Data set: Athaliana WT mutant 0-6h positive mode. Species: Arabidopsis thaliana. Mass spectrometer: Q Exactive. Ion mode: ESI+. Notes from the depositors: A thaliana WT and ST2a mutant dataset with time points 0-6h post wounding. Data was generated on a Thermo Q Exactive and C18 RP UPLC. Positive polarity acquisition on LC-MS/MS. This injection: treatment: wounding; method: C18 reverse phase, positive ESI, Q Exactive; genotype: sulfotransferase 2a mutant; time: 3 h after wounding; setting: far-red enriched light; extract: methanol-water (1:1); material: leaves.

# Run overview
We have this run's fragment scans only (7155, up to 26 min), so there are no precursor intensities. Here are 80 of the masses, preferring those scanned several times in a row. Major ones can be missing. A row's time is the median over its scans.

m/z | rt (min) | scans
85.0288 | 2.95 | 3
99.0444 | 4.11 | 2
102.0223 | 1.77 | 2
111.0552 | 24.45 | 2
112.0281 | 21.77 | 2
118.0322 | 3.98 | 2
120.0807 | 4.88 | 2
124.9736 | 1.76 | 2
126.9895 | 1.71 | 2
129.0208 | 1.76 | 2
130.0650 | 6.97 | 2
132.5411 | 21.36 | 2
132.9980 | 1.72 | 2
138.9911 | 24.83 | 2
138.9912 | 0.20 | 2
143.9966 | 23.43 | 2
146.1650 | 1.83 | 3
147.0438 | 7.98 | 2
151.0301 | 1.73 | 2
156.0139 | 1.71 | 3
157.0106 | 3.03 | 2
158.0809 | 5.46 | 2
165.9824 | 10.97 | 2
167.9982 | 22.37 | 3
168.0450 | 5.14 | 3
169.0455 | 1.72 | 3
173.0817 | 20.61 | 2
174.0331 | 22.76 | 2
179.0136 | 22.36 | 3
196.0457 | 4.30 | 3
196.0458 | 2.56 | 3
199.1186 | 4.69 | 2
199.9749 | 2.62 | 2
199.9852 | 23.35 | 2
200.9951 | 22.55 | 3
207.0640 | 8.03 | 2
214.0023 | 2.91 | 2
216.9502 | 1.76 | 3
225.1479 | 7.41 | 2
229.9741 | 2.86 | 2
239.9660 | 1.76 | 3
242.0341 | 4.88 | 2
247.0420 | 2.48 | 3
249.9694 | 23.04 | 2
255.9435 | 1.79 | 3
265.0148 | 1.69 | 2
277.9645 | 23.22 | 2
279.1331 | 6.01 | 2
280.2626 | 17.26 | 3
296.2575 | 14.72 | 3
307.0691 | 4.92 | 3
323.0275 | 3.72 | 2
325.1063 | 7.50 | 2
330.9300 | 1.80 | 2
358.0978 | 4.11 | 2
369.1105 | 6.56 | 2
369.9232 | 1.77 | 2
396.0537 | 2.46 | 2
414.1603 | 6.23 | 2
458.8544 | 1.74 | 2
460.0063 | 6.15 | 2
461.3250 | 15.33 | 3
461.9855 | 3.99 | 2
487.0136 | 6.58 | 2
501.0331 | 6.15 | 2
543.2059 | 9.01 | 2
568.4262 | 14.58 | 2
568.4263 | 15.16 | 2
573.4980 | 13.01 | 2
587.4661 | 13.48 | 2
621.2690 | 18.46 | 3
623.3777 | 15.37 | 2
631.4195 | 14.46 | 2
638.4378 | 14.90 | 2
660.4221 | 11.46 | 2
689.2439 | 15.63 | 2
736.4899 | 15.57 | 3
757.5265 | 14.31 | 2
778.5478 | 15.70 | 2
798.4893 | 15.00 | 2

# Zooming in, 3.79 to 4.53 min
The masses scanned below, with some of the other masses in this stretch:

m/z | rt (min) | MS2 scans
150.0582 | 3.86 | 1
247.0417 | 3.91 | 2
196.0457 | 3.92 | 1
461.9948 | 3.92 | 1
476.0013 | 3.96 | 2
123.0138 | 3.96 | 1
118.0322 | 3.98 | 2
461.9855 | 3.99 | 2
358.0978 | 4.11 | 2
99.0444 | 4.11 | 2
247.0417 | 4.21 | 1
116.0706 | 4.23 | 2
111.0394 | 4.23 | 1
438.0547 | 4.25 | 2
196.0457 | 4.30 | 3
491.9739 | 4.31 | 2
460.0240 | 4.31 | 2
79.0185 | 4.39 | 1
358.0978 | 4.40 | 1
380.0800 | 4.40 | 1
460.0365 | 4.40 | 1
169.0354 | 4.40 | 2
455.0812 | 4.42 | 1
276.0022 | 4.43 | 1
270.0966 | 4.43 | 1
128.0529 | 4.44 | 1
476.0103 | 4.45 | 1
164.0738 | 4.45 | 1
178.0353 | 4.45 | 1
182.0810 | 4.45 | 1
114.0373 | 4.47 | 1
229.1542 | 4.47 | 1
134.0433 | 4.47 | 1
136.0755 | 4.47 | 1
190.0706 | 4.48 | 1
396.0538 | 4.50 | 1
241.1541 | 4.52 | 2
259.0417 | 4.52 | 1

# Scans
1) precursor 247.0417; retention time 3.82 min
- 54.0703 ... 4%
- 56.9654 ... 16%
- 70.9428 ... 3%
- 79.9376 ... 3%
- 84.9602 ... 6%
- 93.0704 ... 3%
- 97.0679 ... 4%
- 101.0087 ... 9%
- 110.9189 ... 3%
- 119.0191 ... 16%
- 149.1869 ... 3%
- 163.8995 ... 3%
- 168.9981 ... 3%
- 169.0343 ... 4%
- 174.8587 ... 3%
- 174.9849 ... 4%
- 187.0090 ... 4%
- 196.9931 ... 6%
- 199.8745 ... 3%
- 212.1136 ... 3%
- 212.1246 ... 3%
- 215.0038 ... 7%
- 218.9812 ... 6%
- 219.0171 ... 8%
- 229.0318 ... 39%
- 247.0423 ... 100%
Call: Composition C7H12NaO8+; not identified further. A better scan would help confirm this.

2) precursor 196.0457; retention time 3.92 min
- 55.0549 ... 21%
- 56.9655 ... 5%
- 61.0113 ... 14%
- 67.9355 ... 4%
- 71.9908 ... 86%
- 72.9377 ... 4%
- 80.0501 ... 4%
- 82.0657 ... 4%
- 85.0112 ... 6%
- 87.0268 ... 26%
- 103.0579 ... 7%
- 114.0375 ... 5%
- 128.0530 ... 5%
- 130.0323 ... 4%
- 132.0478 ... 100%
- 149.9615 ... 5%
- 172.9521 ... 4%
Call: Likely formula C6H13NO2S2 ([M+H]+, ion C6H14NO2S2+).
Peak assignments:
132.0478 = C5H10NOS+ (CH4OS lost)
130.0323 = C5H8NOS+
128.0530 = C6H10NS+
114.0375 = C5H8NS+
103.0579 = C5H11S+ (CH3NO2S lost)
87.0268 = C4H7S+ (C2H7NO2S lost)
85.0112 = C4H5S+
82.0657 = C5H8N+
80.0501 = C5H6N+
71.9908 = C2H2NS+
61.0113 = C2H5S+ (C4H9NO2S lost)
55.0549 = C4H7+ (C2H7NO2S2 lost)

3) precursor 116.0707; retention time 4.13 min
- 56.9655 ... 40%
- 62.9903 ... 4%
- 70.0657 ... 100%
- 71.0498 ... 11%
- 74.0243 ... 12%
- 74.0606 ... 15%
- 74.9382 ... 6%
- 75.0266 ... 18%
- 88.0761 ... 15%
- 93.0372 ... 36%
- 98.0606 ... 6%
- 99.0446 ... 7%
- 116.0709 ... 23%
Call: Likely formula C5H9NO2 ([M+H]+, ion C5H10NO2+).
Possible structures for C5H9NO2 [M+H]+ (probability):
0.11 Allylglycine, C=CCC(N)C(=O)O
0.08 Proline, O=C(O)C1CCCN1
0.04 3-amino-5-methyloxolan-2-one, CC1CC(N)C(=O)O1
0.77 not listed
Peak assignments:
116.0709 = C5H10NO2+ precursor
99.0446 = C5H7O2+ (NH3 lost)
98.0606 = C5H8NO+ (H2O lost)
88.0761 = C4H10NO+ (CO lost)
74.0606 = C3H8NO+ (C2H2O lost)
74.0243 = C2H4NO2+ (C3H6 lost)
71.0498 = C4H7O+ (CH3NO lost)
70.0657 = C4H8N+ (CH2O2 lost)

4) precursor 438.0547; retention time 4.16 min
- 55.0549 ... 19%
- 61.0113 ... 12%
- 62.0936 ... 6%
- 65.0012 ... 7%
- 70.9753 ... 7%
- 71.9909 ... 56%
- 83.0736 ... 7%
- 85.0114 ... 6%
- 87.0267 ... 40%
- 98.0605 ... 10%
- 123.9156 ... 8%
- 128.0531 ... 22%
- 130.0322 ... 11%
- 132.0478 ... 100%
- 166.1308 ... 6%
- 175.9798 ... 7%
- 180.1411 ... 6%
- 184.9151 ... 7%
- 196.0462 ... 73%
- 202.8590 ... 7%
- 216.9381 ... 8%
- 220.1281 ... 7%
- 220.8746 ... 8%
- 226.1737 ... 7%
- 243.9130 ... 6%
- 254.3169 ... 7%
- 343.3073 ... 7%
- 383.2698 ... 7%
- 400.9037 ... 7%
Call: Level 3: C12H23NO10S3 | [M+H]+ | Glucoraphanin or isomer | CS(=O)CCCCC(=NOS(=O)(=O)O)SC1OC(CO)C(O)C(O)C1O. Class: Organic oxygen compounds > Organooxygen compounds.
Peak assignments:
132.0478 = C5H10NOS+
130.0322 = C5H8NOS+
128.0531 = C6H10NS+
98.0605 = C5H8NO+
87.0267 = C4H7S+
85.0114 = C4H5S+
71.9909 = C2H2NS+
61.0113 = C2H5S+
55.0549 = C4H7+

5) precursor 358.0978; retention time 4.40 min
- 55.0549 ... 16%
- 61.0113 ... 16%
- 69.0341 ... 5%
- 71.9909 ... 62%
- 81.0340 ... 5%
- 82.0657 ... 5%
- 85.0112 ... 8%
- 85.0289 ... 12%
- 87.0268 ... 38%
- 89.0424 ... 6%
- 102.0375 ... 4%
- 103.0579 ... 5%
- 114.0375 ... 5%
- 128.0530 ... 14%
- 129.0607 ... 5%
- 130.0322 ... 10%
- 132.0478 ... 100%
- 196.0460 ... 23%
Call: [M+H]+ of C12H23NO7S2; a weak lead is CS(=O)CCCCC(=NO)SC1OC(CO)C(O)C(O)C1O or something close to it. Likely class: Organooxygen compounds.
Possible structures for C12H23NO7S2 [M+H]+ (probability):
0.41 CS(=O)CCCCC(=NO)SC1OC(CO)C(O)C(O)C1O
0.59 not listed
Peak assignments:
132.0478 = C5H10NOS+
130.0322 = C5H8NOS+
128.0530 = C6H10NS+
114.0375 = C5H8NS+
103.0579 = C5H11S+
102.0375 = C4H8NS+
89.0424 = C4H9S+
87.0268 = C4H7S+
85.0289 = C4H5O2+
85.0112 = C4H5S+
82.0657 = C5H8N+
81.0340 = C5H5O+
71.9909 = C2H2NS+
69.0341 = C4H5O+
61.0113 = C2H5S+
55.0549 = C4H7+

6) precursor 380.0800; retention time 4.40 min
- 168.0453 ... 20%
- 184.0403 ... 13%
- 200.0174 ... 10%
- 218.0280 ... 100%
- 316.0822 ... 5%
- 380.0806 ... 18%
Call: Comes out with scan 5, and the two masses fit one molecule, C12H23NO7S2, as [M+H]+ there and [M+Na]+ here. So this ion is probably C12H23NNaO7S2+.
Possible structures for C12H23NO7S2 [M+Na]+ (probability):
0.47 CS(=O)CCCCC(=NO)SC1OC(CO)C(O)C(O)C1O
0.53 not listed

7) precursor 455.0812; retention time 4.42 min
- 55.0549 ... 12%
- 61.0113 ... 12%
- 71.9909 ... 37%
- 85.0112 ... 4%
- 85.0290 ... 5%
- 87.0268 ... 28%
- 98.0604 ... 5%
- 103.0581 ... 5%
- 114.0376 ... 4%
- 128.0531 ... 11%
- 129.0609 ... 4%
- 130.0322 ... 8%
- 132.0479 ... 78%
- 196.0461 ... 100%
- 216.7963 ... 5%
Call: [M+NH4]+ of Glucoraphanin (C12H23NO10S3); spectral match. N(OS(=O)(=O)O)=C(CCCCS(C)=O)SC1OC(CO)C(O)C(O)C1O. Compound class: Organic oxygen compounds > Organooxygen compounds.
Peak assignments:
132.0479 = C5H10NOS+
130.0322 = C5H8NOS+
128.0531 = C6H10NS+
114.0376 = C5H8NS+
103.0581 = C5H11S+
98.0604 = C5H8NO+
87.0268 = C4H7S+
85.0290 = C4H5O2+
85.0112 = C4H5S+
71.9909 = C2H2NS+
61.0113 = C2H5S+
55.0549 = C4H7+

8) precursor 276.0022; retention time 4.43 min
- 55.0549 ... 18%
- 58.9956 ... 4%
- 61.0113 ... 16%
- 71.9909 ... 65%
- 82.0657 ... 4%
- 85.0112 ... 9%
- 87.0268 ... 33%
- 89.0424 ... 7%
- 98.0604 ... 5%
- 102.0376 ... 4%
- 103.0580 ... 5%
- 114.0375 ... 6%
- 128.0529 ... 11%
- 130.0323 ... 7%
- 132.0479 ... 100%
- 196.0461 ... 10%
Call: Likely formula C6H13NO5S3 ([M+H]+, ion C6H14NO5S3+).
Possible structures for C6H13NO5S3 [M+H]+ (probability):
0.34 (5-methylsulfinylpentanethioylamino) hydrogen sulfate, CS(=O)CCCCC(S)=NOS(=O)(=O)O
0.66 not listed
Peak assignments:
196.0461 = C6H14NO2S2+ (SO3 lost)
132.0479 = C5H10NOS+ (CH4O4S2 lost)
130.0323 = C5H8NOS+
128.0529 = C6H10NS+
114.0375 = C5H8NS+
103.0580 = C5H11S+ (CH3NO5S2 lost)
102.0376 = C4H8NS+ (C2H6O5S2 lost)
98.0604 = C5H8NO+
89.0424 = C4H9S+ (C2H5NO5S2 lost)
87.0268 = C4H7S+ (C2H7NO5S2 lost)
85.0112 = C4H5S+
82.0657 = C5H8N+
71.9909 = C2H2NS+
61.0113 = C2H5S+
58.9956 = C2H3S+
55.0549 = C4H7+

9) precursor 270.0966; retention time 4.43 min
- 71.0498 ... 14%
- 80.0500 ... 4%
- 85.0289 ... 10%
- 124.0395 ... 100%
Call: Composition C12H16NO6+; not identified further.
Possible structures for C12H15NO6 [M+H]+ (probability):
0.14 CC1OC([n+]2cccc(C(=O)[O-])c2)C(O)C(O)C1O (in silico)
0.07 CC1OC(OC(=O)c2cccnc2)C(O)C(O)C1O
0.79 not listed
Peak assignments:
124.0395 = C6H6NO2+ (C6H10O4 lost)
85.0289 = C4H5O2+ (C8H11NO4 lost)
80.0500 = C5H6N+ (C7H10O6 lost)
71.0498 = C4H7O+ (C8H9NO5 lost)

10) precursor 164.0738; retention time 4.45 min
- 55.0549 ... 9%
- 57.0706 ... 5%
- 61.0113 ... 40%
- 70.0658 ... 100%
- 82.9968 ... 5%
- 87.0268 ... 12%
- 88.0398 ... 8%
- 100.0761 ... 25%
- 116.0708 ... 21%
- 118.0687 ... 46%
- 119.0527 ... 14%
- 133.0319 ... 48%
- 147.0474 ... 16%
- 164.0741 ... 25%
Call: Composition C6H14NO2S+; not identified further. Likely class: Carboxylic acids and derivatives.
Peak assignments:
164.0741 = C6H14NO2S+ precursor
147.0474 = C6H11O2S+ (NH3 lost)
133.0319 = C5H9O2S+ (CH5N lost)
119.0527 = C5H11OS+ (CH3NO lost)
118.0687 = C5H12NS+ (CH2O2 lost)
116.0708 = C5H10NO2+ (CH4S lost)
100.0761 = C5H10NO+ (CH4OS lost)
88.0398 = C3H6NO2+ (C3H8S lost)
87.0268 = C4H7S+ (C2H7NO2 lost)
70.0658 = C4H8N+ (C2H6O2S lost)
61.0113 = C2H5S+ (C4H9NO2 lost)
57.0706 = C4H9+ (C2H5NO2S lost)
55.0549 = C4H7+ (C2H7NO2S lost)

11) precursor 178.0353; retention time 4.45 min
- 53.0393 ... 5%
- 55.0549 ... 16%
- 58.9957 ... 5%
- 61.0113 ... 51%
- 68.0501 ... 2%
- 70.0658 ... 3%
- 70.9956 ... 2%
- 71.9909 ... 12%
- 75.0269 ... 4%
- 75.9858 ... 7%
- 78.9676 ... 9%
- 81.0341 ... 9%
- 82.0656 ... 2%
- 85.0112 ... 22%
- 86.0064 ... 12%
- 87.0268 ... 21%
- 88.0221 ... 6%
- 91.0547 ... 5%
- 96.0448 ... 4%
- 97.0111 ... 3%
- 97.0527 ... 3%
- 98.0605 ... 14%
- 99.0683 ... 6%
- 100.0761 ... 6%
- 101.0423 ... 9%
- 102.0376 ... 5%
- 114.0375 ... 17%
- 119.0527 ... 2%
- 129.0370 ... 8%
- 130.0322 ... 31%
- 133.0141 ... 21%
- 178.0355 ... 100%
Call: Composition C6H12NOS2+; not identified further.
Possible structures for C6H11NOS2 [M+H]+ (probability):
0.12 sulforaphane, C[S+]([O-])CCCCN=C=S
0.88 not listed
Peak assignments:
178.0355 = C6H12NOS2+ precursor
133.0141 = C5H9S2+ (CH3NO lost)
130.0322 = C5H8NOS+ (CH4S lost)
129.0370 = C6H9OS+ (H3NS lost)
119.0527 = C5H11OS+ (CHNS lost)
114.0375 = C5H8NS+ (CH4OS lost)
102.0376 = C4H8NS+ (C2H4OS lost)
101.0423 = C5H9S+ (CH3NOS lost)
100.0761 = C5H10NO+ (CH2S2 lost)
98.0605 = C5H8NO+ (CH4S2 lost)
97.0111 = C5H5S+
96.0448 = C5H6NO+
88.0221 = C3H6NS+ (C3H6OS lost)
87.0268 = C4H7S+ (C2H5NOS lost)
86.0064 = C3H4NS+ (C3H8OS lost)
85.0112 = C4H5S+ (C2H7NOS lost)
82.0656 = C5H8N+ (CH4OS2 lost)
81.0341 = C5H5O+
78.9676 = CH3S2+ (C5H9NO lost)
75.9858 = CH2NOS+ (C5H10S lost)
75.0269 = C3H7S+ (C3H5NOS lost)
71.9909 = C2H2NS+ (C4H10OS lost)
70.9956 = C3H3S+ (C3H9NOS lost)
70.0658 = C4H8N+ (C2H4OS2 lost)
68.0501 = C4H6N+ (C2H6OS2 lost)
61.0113 = C2H5S+ (C4H7NOS lost)
58.9957 = C2H3S+ (C4H9NOS lost)
55.0549 = C4H7+ (C2H5NOS2 lost)
53.0393 = C4H5+ (C2H7NOS2 lost)

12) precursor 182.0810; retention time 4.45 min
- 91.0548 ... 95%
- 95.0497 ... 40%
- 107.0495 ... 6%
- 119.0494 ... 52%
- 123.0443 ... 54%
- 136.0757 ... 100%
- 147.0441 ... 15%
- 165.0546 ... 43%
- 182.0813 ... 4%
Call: [M+H]+, C9H11NO3, C(c1ccc(O)cc1)C(N)C(=O)O, Tyrosine [level 2]. Compound class: Carboxylic acids and derivatives.
Peak assignments:
182.0813 = C9H12NO3+ precursor
165.0546 = C9H9O3+ (NH3 lost)
147.0441 = C9H7O2+ (H2O + NH3 lost)
136.0757 = C8H10NO+ tyrosine immonium
123.0443 = C7H7O2+ (C2H5NO lost)
119.0494 = C8H7O+ (CH5NO2 lost)
107.0495 = C7H7O+ hydroxybenzyl
95.0497 = C6H7O+ from *c1ccc(O)cc1
91.0548 = C7H7+ benzyl/tropylium

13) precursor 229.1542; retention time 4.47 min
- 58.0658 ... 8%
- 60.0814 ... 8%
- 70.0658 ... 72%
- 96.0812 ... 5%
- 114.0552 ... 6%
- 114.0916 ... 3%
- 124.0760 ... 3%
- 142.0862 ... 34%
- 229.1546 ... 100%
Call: Composition C11H21N2O3+; not identified further. Likely class: Carboxylic acids and derivatives.
Peak assignments:
229.1546 = C11H21N2O3+ precursor
142.0862 = C7H12NO2+ (C4H9NO lost)
124.0760 = C7H10NO+ (C4H11NO2 lost)
114.0916 = C6H12NO+ (C5H9NO2 lost)
114.0552 = C5H8NO2+ (C6H13NO lost)
96.0812 = C6H10N+ (C5H11NO3 lost)
70.0658 = C4H8N+ (C7H13NO3 lost)
60.0814 = C3H10N+ (C8H11NO3 lost)
58.0658 = C3H8N+ (C8H13NO3 lost)

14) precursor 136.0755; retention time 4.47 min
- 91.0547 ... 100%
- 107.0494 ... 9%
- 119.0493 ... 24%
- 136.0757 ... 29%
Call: Composition C8H10NO+; not identified further. Possibly formed in the source.
Peak assignments:
136.0757 = C8H10NO+ precursor
119.0493 = C8H7O+ (NH3 lost)
107.0494 = C7H7O+ (CH3N lost)
91.0547 = C7H7+ (CH3NO lost)

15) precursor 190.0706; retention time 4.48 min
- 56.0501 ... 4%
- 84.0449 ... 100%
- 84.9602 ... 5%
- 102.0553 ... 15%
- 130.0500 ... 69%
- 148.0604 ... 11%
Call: C7H11NO5, seen as [M+H]+. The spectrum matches N-acetyl-dl-glutamic acid, C(C)(O)=NC(CCC(=O)O)C(=O)O (MSI level 2). (Carboxylic acids and derivatives).
Peak assignments:
148.0604 = C5H10NO4+ (C2H2O lost)
130.0500 = C5H8NO3+ from *CC(N=C(C)O)C(=O)O
102.0553 = C4H8NO2+ (C3H4O3 lost)
84.0449 = C4H6NO+ (C3H6O4 lost)
56.0501 = C3H6N+ (C4H6O5 lost)

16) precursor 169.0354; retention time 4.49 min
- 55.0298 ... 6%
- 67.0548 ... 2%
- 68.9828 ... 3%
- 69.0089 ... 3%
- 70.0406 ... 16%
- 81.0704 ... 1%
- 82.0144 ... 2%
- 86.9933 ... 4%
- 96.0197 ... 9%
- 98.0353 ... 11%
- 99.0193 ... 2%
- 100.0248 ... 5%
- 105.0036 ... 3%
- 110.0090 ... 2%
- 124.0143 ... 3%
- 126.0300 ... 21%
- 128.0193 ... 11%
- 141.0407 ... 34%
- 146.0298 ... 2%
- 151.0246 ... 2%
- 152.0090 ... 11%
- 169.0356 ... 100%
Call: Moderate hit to Uric acid, O=c1[nH]c(=O)c2[nH]c(=O)[nH]c2[nH]1; C5H4N4O3 as [M+H]+. The formula is firmer than the structure. Belongs to Imidazopyrimidines.
Peak assignments:
169.0356 = C5H5N4O3+ precursor
151.0246 = C5H3N4O2+ (H2O lost)
141.0407 = C4H5N4O2+ (CO lost)
126.0300 = C4H4N3O2+ (HNCO lost)
124.0143 = C4H2N3O2+ (CH3NO lost)
99.0193 = C3H3N2O2+ (C2H2N2O lost)
98.0353 = C3H4N3O+ (C2HNO2 lost)
96.0197 = C3H2N3O+ (C2H3NO2 lost)
69.0089 = C2HN2O+ (C3H4N2O2 lost)
55.0298 = C2H3N2+ (C3H2N2O3 lost)

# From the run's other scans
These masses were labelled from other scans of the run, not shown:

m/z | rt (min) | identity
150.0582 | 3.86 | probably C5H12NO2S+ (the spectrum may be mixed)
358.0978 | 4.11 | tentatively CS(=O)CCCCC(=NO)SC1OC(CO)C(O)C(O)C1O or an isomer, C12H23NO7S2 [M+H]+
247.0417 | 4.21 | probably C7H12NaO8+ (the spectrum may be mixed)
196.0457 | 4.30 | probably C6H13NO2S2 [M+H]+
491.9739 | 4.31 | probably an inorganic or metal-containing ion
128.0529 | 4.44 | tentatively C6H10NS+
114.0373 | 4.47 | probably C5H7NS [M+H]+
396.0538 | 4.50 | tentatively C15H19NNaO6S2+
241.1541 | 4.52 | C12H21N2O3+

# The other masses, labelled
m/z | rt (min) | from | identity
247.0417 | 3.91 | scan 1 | probably C7H12NaO8+
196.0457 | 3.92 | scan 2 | probably C6H13NO2S2 [M+H]+
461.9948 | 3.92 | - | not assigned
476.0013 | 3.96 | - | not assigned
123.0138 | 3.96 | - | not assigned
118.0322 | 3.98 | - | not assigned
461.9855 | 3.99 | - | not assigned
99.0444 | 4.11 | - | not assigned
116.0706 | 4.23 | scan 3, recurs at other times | probably C5H9NO2 [M+H]+ (perhaps background, or a peak's tail)
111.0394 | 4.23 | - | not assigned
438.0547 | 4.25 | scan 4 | tentatively Glucoraphanin or an isomer, C12H23NO10S3 [M+H]+
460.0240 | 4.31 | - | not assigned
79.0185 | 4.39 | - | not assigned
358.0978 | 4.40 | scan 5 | tentatively CS(=O)CCCCC(=NO)SC1OC(CO)C(O)C(O)C1O or an isomer, C12H23NO7S2 [M+H]+
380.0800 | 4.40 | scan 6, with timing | probably [M+Na]+ of the molecule that gives 358.0978 (tentatively CS(=O)CCCCC(=NO)SC1OC(CO)C(O)C(O)C1O or an isomer)
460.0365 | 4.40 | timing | probably [M+Na]+ of the molecule that gives 455.0812 (putatively Glucoraphanin)
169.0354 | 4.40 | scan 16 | tentatively Uric acid or an isomer, C5H4N4O3 [M+H]+
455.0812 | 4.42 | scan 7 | putatively Glucoraphanin, C12H23NO10S3 [M+NH4]+
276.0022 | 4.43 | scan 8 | probably C6H13NO5S3 [M+H]+
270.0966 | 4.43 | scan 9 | C12H16NO6+
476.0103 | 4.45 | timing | probably [M+K]+ of the molecule that gives 455.0812 (putatively Glucoraphanin)
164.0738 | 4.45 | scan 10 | C6H14NO2S+
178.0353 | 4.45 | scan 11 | C6H12NOS2+
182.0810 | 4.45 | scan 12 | putatively Tyrosine, C9H11NO3 [M+H]+
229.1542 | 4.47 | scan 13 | C11H21N2O3+
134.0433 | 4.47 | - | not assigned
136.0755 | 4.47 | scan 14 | C8H10NO+
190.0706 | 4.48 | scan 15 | putatively N-acetyl-dl-glutamic acid, C7H11NO5 [M+H]+
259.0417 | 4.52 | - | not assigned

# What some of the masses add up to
- At 4.40 min, 2 masses probably come from one molecule, tentatively CS(=O)CCCCC(=NO)SC1OC(CO)C(O)C(O)C1O or an isomer (C12H23NO7S2): 358.0978 [M+H]+ and 380.0800 [M+Na]+.
- At 4.42 min, 3 masses probably come from one molecule, putatively Glucoraphanin (C12H23NO10S3): 455.0812 [M+NH4]+, 460.0365 [M+Na]+ and 476.0103 [M+K]+.